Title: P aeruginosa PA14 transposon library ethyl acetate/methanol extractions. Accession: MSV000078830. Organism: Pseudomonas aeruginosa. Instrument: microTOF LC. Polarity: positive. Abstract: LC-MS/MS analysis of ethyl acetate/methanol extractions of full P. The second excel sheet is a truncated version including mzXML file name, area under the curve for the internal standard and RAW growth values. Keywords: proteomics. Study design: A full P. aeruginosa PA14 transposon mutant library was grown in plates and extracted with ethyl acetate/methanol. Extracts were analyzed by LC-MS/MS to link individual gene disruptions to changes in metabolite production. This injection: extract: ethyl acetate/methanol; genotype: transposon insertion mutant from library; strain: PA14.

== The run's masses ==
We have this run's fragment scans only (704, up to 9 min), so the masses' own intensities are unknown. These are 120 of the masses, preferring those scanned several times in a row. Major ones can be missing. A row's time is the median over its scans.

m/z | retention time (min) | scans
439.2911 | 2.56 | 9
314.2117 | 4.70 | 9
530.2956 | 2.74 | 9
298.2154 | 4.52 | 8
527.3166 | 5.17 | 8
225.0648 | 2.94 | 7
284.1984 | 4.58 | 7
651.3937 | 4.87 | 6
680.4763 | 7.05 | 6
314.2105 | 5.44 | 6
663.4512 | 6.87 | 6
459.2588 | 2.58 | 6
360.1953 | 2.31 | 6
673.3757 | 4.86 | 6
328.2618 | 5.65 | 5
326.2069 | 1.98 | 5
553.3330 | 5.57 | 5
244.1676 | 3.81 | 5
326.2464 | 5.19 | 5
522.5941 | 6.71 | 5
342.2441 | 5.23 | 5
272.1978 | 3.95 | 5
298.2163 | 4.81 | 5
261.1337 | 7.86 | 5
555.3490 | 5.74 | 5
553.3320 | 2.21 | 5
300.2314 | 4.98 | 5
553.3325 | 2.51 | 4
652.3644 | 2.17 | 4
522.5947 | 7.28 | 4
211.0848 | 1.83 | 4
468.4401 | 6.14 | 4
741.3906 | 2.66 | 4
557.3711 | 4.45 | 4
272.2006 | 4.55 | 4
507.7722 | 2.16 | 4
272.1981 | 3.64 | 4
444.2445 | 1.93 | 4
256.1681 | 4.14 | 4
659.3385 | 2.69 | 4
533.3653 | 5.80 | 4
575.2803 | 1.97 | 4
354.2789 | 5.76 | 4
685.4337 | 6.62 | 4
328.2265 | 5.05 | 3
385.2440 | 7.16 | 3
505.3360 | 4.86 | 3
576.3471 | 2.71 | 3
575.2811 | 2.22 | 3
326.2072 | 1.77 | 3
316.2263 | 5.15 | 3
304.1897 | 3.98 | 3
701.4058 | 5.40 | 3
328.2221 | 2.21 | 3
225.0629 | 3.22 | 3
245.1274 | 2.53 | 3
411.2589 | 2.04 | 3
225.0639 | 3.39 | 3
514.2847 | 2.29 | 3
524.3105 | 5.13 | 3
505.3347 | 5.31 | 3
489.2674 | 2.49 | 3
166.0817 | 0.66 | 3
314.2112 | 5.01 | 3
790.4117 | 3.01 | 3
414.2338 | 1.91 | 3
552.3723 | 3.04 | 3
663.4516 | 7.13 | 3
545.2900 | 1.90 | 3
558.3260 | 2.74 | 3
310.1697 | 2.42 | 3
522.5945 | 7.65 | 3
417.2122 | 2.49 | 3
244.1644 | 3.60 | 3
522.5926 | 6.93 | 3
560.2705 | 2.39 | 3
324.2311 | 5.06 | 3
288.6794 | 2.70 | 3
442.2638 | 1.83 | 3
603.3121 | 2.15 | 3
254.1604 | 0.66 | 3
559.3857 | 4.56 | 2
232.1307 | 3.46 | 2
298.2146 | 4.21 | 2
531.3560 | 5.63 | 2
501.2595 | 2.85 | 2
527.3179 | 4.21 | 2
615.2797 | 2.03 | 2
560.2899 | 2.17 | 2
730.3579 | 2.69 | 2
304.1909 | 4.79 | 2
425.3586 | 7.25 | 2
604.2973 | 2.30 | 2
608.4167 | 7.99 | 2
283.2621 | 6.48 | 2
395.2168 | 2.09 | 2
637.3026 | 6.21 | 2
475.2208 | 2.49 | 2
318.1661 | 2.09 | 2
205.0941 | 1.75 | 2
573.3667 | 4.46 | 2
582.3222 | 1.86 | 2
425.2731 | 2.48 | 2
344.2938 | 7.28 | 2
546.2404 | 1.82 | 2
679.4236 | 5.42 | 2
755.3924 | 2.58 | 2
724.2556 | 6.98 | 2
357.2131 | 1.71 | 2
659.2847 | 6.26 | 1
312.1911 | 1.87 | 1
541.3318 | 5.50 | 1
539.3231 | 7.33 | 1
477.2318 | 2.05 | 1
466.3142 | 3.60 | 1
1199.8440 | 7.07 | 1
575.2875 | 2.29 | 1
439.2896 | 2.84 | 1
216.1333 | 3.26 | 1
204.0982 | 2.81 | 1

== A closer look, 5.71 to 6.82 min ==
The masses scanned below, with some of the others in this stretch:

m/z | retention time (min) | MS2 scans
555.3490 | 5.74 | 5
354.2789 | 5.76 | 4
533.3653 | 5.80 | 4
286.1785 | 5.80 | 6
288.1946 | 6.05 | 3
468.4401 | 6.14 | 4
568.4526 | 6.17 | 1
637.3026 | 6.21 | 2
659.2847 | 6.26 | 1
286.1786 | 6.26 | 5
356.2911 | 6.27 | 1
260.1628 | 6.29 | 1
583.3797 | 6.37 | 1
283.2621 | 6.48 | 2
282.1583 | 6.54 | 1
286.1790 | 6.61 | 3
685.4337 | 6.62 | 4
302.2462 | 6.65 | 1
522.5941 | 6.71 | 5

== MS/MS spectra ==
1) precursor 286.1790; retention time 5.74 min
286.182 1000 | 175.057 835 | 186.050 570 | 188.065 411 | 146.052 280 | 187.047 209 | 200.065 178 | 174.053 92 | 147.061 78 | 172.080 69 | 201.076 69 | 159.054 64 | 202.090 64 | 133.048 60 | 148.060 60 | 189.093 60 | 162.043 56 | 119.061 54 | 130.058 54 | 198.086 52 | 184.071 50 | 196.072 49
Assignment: Best ion formula, uncertain: C18H24NO2+. A better scan would help confirm this. Some main peaks are unassigned, so the spectrum may be mixed.

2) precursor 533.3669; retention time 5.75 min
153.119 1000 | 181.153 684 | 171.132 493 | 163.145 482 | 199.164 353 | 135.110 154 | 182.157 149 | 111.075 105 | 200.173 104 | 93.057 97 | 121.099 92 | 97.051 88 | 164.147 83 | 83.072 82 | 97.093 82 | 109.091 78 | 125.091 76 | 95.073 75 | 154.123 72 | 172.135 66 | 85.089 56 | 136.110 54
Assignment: Best ion formula, uncertain: C28H53O9+. A better scan would help confirm this. Some main peaks are unassigned, so the spectrum may be mixed.

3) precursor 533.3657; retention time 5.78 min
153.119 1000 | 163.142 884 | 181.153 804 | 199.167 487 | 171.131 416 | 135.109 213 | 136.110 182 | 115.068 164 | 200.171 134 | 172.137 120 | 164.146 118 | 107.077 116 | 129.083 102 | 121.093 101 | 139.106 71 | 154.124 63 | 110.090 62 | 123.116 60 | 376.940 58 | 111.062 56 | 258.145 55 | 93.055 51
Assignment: Best ion formula, uncertain: C28H53O9+. A better scan would help confirm this. Some main peaks are unassigned, so the spectrum may be mixed.

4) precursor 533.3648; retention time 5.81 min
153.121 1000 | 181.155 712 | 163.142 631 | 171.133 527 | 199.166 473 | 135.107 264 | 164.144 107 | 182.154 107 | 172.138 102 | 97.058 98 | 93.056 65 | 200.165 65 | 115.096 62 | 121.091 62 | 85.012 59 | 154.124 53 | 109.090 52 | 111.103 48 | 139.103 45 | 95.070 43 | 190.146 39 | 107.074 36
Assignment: Best ion formula, uncertain: C28H53O9+. A better scan would help confirm this. Some main peaks are unassigned, so the spectrum may be mixed.

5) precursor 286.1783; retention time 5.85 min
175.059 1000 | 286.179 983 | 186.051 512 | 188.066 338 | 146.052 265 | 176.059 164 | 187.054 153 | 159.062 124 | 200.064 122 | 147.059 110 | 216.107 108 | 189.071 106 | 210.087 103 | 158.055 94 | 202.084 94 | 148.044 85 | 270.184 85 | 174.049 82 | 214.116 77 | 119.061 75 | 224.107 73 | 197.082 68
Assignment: Best ion formula, uncertain: C18H24NO2+. A better scan would help confirm this. Some main peaks are unassigned, so the spectrum may be mixed.

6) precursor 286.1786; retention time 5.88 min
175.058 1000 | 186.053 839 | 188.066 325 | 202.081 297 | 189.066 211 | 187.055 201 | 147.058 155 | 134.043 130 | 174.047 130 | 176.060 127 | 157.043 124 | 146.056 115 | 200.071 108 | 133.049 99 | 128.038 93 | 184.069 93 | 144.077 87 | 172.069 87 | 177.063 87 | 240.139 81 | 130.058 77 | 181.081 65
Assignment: Best ion formula, uncertain: C18H24NO2+. A better scan would help confirm this. Some main peaks are unassigned, so the spectrum may be mixed.

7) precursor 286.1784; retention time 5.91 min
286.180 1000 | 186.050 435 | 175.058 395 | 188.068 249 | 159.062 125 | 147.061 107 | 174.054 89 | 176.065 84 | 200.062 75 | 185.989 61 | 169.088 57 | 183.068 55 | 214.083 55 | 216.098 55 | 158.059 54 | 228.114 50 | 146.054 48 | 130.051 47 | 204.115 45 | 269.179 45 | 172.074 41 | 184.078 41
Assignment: Likely formula C18H23NO2 ([M+H]+, ion C18H24NO2+).

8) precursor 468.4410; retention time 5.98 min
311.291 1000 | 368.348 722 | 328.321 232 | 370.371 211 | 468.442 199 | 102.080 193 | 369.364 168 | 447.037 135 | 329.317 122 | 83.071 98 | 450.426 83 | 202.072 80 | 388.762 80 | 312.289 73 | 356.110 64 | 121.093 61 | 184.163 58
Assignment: [M+H]+ of C29H57NO3; probably CCCCCCCCCCCCCCCCCC(=O)OCCN1C(C)(C)CC(O)CC1(C)C or a near isomer. Confidence 0.72. Class: Fatty Acyls.
Peak assignments: 311.291 = C20H39O2+; 312.289 = C19H38NO2+; 328.321 = C20H42NO2+; 368.348 = C23H46NO2+; 370.371 = C23H48NO2+ (C6H10O lost); 450.426 = C29H56NO2+ (H2O lost); 468.442 = precursor

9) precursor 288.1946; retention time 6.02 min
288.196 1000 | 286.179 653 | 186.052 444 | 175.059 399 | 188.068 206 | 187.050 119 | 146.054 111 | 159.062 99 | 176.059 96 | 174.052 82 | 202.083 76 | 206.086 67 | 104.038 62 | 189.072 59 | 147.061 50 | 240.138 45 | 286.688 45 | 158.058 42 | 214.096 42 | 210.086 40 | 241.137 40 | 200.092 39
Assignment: Best ion formula, uncertain: C18H26NO2+. A better scan would help confirm this.

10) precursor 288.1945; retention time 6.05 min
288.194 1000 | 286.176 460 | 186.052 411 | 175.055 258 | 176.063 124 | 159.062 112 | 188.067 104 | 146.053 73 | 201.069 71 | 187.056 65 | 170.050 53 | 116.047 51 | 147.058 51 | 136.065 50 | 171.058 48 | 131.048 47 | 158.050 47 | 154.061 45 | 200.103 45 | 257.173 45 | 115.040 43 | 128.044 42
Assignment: Best ion formula, uncertain: C18H26NO2+. A better scan would help confirm this. Some main peaks are unassigned, so the spectrum may be mixed.

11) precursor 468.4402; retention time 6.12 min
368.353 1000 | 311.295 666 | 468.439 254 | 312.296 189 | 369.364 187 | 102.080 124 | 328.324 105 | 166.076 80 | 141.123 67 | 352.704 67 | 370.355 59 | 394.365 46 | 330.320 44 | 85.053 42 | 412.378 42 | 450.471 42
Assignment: [M+H]+ of C29H57NO3; probably CCCCCCCCCCCCCCCCCC(=O)OCCN1C(C)(C)CC(O)CC1(C)C or a near isomer. Confidence 0.75. Class: Fatty Acyls.
Peak assignments: 311.295 = C20H39O2+; 328.324 = C20H42NO2+; 368.353 = C23H46NO2+; 394.365 = C25H48NO2+ (C4H10O lost); 412.378 = C25H50NO3+ (C4H8 lost); 468.439 = precursor

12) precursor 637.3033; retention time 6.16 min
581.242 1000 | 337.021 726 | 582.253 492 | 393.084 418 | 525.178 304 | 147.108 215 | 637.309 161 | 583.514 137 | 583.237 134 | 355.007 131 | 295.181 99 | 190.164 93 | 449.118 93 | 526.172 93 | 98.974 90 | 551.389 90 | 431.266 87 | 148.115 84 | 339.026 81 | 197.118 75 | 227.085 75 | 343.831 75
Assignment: Best ion formula, uncertain: C23H46N6NaO13+. A better scan would help confirm this. Confidence 0.75.
Peak assignments: 190.164 = C7H20N5O+; 197.118 = C11H17O3+; 525.178 = C15H30N6NaO13+; 581.242 = C19H38N6NaO13+ (C4H8 lost); 582.253 = C20H41N5NaO13+ (C3H5N lost); 637.309 = precursor

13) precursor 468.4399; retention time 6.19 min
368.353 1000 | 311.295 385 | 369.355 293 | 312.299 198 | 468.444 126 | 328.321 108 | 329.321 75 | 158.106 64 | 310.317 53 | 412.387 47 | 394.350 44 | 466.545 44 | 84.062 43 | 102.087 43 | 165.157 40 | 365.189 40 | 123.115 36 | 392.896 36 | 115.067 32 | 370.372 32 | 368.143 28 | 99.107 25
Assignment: [M+H]+ of C29H57NO3; a weak lead is CCCCCCCCCCCCCCCCCC(=O)OCCN1C(C)(C)CC(O)CC1(C)C or something close to it. Confidence 0.60.
Peak assignments: 311.295 = C20H39O2+; 328.321 = C20H42NO2+; 368.353 = C23H46NO2+; 468.444 = precursor

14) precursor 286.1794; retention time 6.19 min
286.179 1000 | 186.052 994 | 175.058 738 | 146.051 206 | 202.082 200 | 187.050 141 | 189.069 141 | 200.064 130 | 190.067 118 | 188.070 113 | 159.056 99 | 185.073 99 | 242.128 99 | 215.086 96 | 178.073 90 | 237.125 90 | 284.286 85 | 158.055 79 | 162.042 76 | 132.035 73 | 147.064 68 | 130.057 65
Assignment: Best ion formula, uncertain: C18H24NO2+. A better scan would help confirm this. Some main peaks are unassigned, so the spectrum may be mixed.

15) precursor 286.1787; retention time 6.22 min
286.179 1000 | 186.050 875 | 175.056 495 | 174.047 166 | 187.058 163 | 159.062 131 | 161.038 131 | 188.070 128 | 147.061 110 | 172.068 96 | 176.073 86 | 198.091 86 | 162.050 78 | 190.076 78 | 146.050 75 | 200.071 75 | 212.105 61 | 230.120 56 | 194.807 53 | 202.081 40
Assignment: Best ion formula, uncertain: C18H24NO2+. A better scan would help confirm this. Some main peaks are unassigned, so the spectrum may be mixed.

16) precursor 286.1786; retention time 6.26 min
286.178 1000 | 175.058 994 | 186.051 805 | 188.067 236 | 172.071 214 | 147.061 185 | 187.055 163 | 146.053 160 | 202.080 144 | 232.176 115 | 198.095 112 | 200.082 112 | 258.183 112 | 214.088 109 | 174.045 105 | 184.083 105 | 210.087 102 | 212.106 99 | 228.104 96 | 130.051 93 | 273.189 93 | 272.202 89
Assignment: Best ion formula, uncertain: C18H24NO2+. A better scan would help confirm this. Some main peaks are unassigned, so the spectrum may be mixed.

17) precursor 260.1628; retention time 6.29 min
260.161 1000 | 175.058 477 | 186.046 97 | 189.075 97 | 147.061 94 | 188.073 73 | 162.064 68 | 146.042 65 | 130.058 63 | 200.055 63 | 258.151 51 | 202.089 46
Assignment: Best ion formula, uncertain: C16H22NO2+.

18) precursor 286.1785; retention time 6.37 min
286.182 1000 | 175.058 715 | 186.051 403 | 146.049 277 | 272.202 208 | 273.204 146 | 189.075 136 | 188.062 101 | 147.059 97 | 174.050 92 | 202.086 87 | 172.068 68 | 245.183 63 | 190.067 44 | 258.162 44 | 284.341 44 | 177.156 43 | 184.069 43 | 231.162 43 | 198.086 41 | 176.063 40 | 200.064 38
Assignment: Best ion formula, uncertain: C18H24NO2+. A better scan would help confirm this. Some main peaks are unassigned, so the spectrum may be mixed.

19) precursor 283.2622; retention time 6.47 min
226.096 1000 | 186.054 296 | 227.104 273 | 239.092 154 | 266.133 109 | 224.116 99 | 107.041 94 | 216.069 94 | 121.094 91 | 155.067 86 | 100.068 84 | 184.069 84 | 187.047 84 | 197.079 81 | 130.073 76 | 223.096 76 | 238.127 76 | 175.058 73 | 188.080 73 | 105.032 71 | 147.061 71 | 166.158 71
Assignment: Best ion formula, uncertain: C18H35O2+. A better scan would help confirm this. Some main peaks are unassigned, so the spectrum may be mixed.

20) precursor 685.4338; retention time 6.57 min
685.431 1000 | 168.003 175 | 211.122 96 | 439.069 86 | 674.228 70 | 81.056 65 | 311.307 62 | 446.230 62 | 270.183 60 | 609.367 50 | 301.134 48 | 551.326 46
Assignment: Best ion formula, uncertain: C42H63NaO4P+. This ion alone may not settle the call.

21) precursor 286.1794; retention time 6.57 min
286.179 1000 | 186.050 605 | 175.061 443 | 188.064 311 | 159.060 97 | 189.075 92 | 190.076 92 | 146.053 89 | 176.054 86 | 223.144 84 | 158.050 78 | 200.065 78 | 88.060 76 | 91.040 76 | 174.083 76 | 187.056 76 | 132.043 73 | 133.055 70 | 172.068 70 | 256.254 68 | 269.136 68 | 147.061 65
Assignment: Best ion formula, uncertain: C18H24NO2+. A better scan would help confirm this.

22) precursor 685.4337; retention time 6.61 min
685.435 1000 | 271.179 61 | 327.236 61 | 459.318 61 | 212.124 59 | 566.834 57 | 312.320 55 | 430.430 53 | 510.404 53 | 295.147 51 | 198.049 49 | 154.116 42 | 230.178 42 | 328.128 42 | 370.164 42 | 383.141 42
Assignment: Best ion formula, uncertain: C42H63NaO4P+. This ion alone may not settle the call.

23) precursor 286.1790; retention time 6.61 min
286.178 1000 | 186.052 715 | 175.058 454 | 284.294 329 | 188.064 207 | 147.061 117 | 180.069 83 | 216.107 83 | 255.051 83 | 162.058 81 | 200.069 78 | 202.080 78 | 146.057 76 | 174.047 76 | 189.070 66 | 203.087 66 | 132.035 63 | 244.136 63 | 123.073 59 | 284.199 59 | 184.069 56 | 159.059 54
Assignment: Best ion formula, uncertain: C18H24NO2+. A better scan would help confirm this. Some main peaks are unassigned, so the spectrum may be mixed.

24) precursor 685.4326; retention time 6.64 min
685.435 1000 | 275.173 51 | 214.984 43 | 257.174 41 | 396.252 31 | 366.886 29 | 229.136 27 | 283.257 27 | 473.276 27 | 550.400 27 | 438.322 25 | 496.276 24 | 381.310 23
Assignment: [M+Na]+ of C42H63O4P; best candidate, uncertain: Tris(2,4-di-tert-butylphenyl)phosphate, CC(C)(C)c1ccc(OP(=O)(Oc2ccc(C(C)(C)C)cc2C(C)(C)C)Oc2ccc(C(C)(C)C)cc2C(C)(C)C)c(C(C)(C)C)c1. This ion alone may not settle the call. Confidence 0.66.
Peak assignments: 275.173 = C12H29NaO3P+; 473.276 = C26H43NaO4P+; 685.435 = precursor

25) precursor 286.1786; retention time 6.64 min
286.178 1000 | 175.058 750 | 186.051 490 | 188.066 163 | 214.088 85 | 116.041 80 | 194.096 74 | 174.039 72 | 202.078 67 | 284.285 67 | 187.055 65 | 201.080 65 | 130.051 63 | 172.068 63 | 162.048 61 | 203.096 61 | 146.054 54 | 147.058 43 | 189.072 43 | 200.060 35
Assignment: Best ion formula, uncertain: C18H24NO2+. A better scan would help confirm this. Some main peaks are unassigned, so the spectrum may be mixed.

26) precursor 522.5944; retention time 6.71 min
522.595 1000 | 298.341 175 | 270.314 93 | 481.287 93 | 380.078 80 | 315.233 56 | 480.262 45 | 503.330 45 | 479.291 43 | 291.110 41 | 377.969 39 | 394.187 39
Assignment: Best ion formula, uncertain: C36H76N+. A better scan would help confirm this.

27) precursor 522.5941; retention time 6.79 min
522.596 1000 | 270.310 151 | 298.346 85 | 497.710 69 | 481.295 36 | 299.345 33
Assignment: Best ion formula, uncertain: C36H76N+. A better scan would help confirm this.

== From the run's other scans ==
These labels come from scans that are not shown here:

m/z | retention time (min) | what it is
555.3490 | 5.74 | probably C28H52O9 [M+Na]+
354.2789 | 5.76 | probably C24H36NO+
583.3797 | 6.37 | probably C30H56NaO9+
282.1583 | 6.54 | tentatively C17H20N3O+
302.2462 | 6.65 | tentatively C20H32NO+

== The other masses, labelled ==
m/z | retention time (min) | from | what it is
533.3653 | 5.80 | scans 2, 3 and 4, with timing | probably [M+H]+ of the molecule that gives 555.3490 (C28H52O9)
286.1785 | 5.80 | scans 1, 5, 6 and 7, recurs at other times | probably C18H23NO2 [M+H]+ (perhaps background, or a peak's tail)
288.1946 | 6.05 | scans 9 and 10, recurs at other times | tentatively C18H26NO2+ (perhaps background, or a peak's tail)
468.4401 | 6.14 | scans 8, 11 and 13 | likely CCCCCCCCCCCCCCCCCC(=O)OCCN1C(C)(C)CC(O)CC1(C)C or an isomer, C29H57NO3 [M+H]+, usually a lab contaminant
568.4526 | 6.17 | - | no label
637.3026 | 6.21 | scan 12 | tentatively C23H46N6NaO13+
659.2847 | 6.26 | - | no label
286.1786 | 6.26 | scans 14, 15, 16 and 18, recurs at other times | tentatively C18H24NO2+ (the spectrum may be mixed) (perhaps background, or a peak's tail)
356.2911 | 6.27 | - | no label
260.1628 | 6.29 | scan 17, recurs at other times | tentatively C16H22NO2+ (perhaps background, or a peak's tail)
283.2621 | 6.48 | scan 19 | tentatively C18H35O2+ (the spectrum may be mixed)
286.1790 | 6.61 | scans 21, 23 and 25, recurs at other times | tentatively C18H24NO2+ (perhaps background, or a peak's tail)
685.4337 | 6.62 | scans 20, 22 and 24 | tentatively Tris(2,4-di-tert-butylphenyl)phosphate, C42H63O4P [M+Na]+, usually a lab contaminant
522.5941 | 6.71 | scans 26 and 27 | tentatively C36H76N+

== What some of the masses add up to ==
- At 5.74 min, 2 masses probably come from one molecule, C28H52O9: 555.3490 [M+Na]+ and 533.3653 [M+H]+.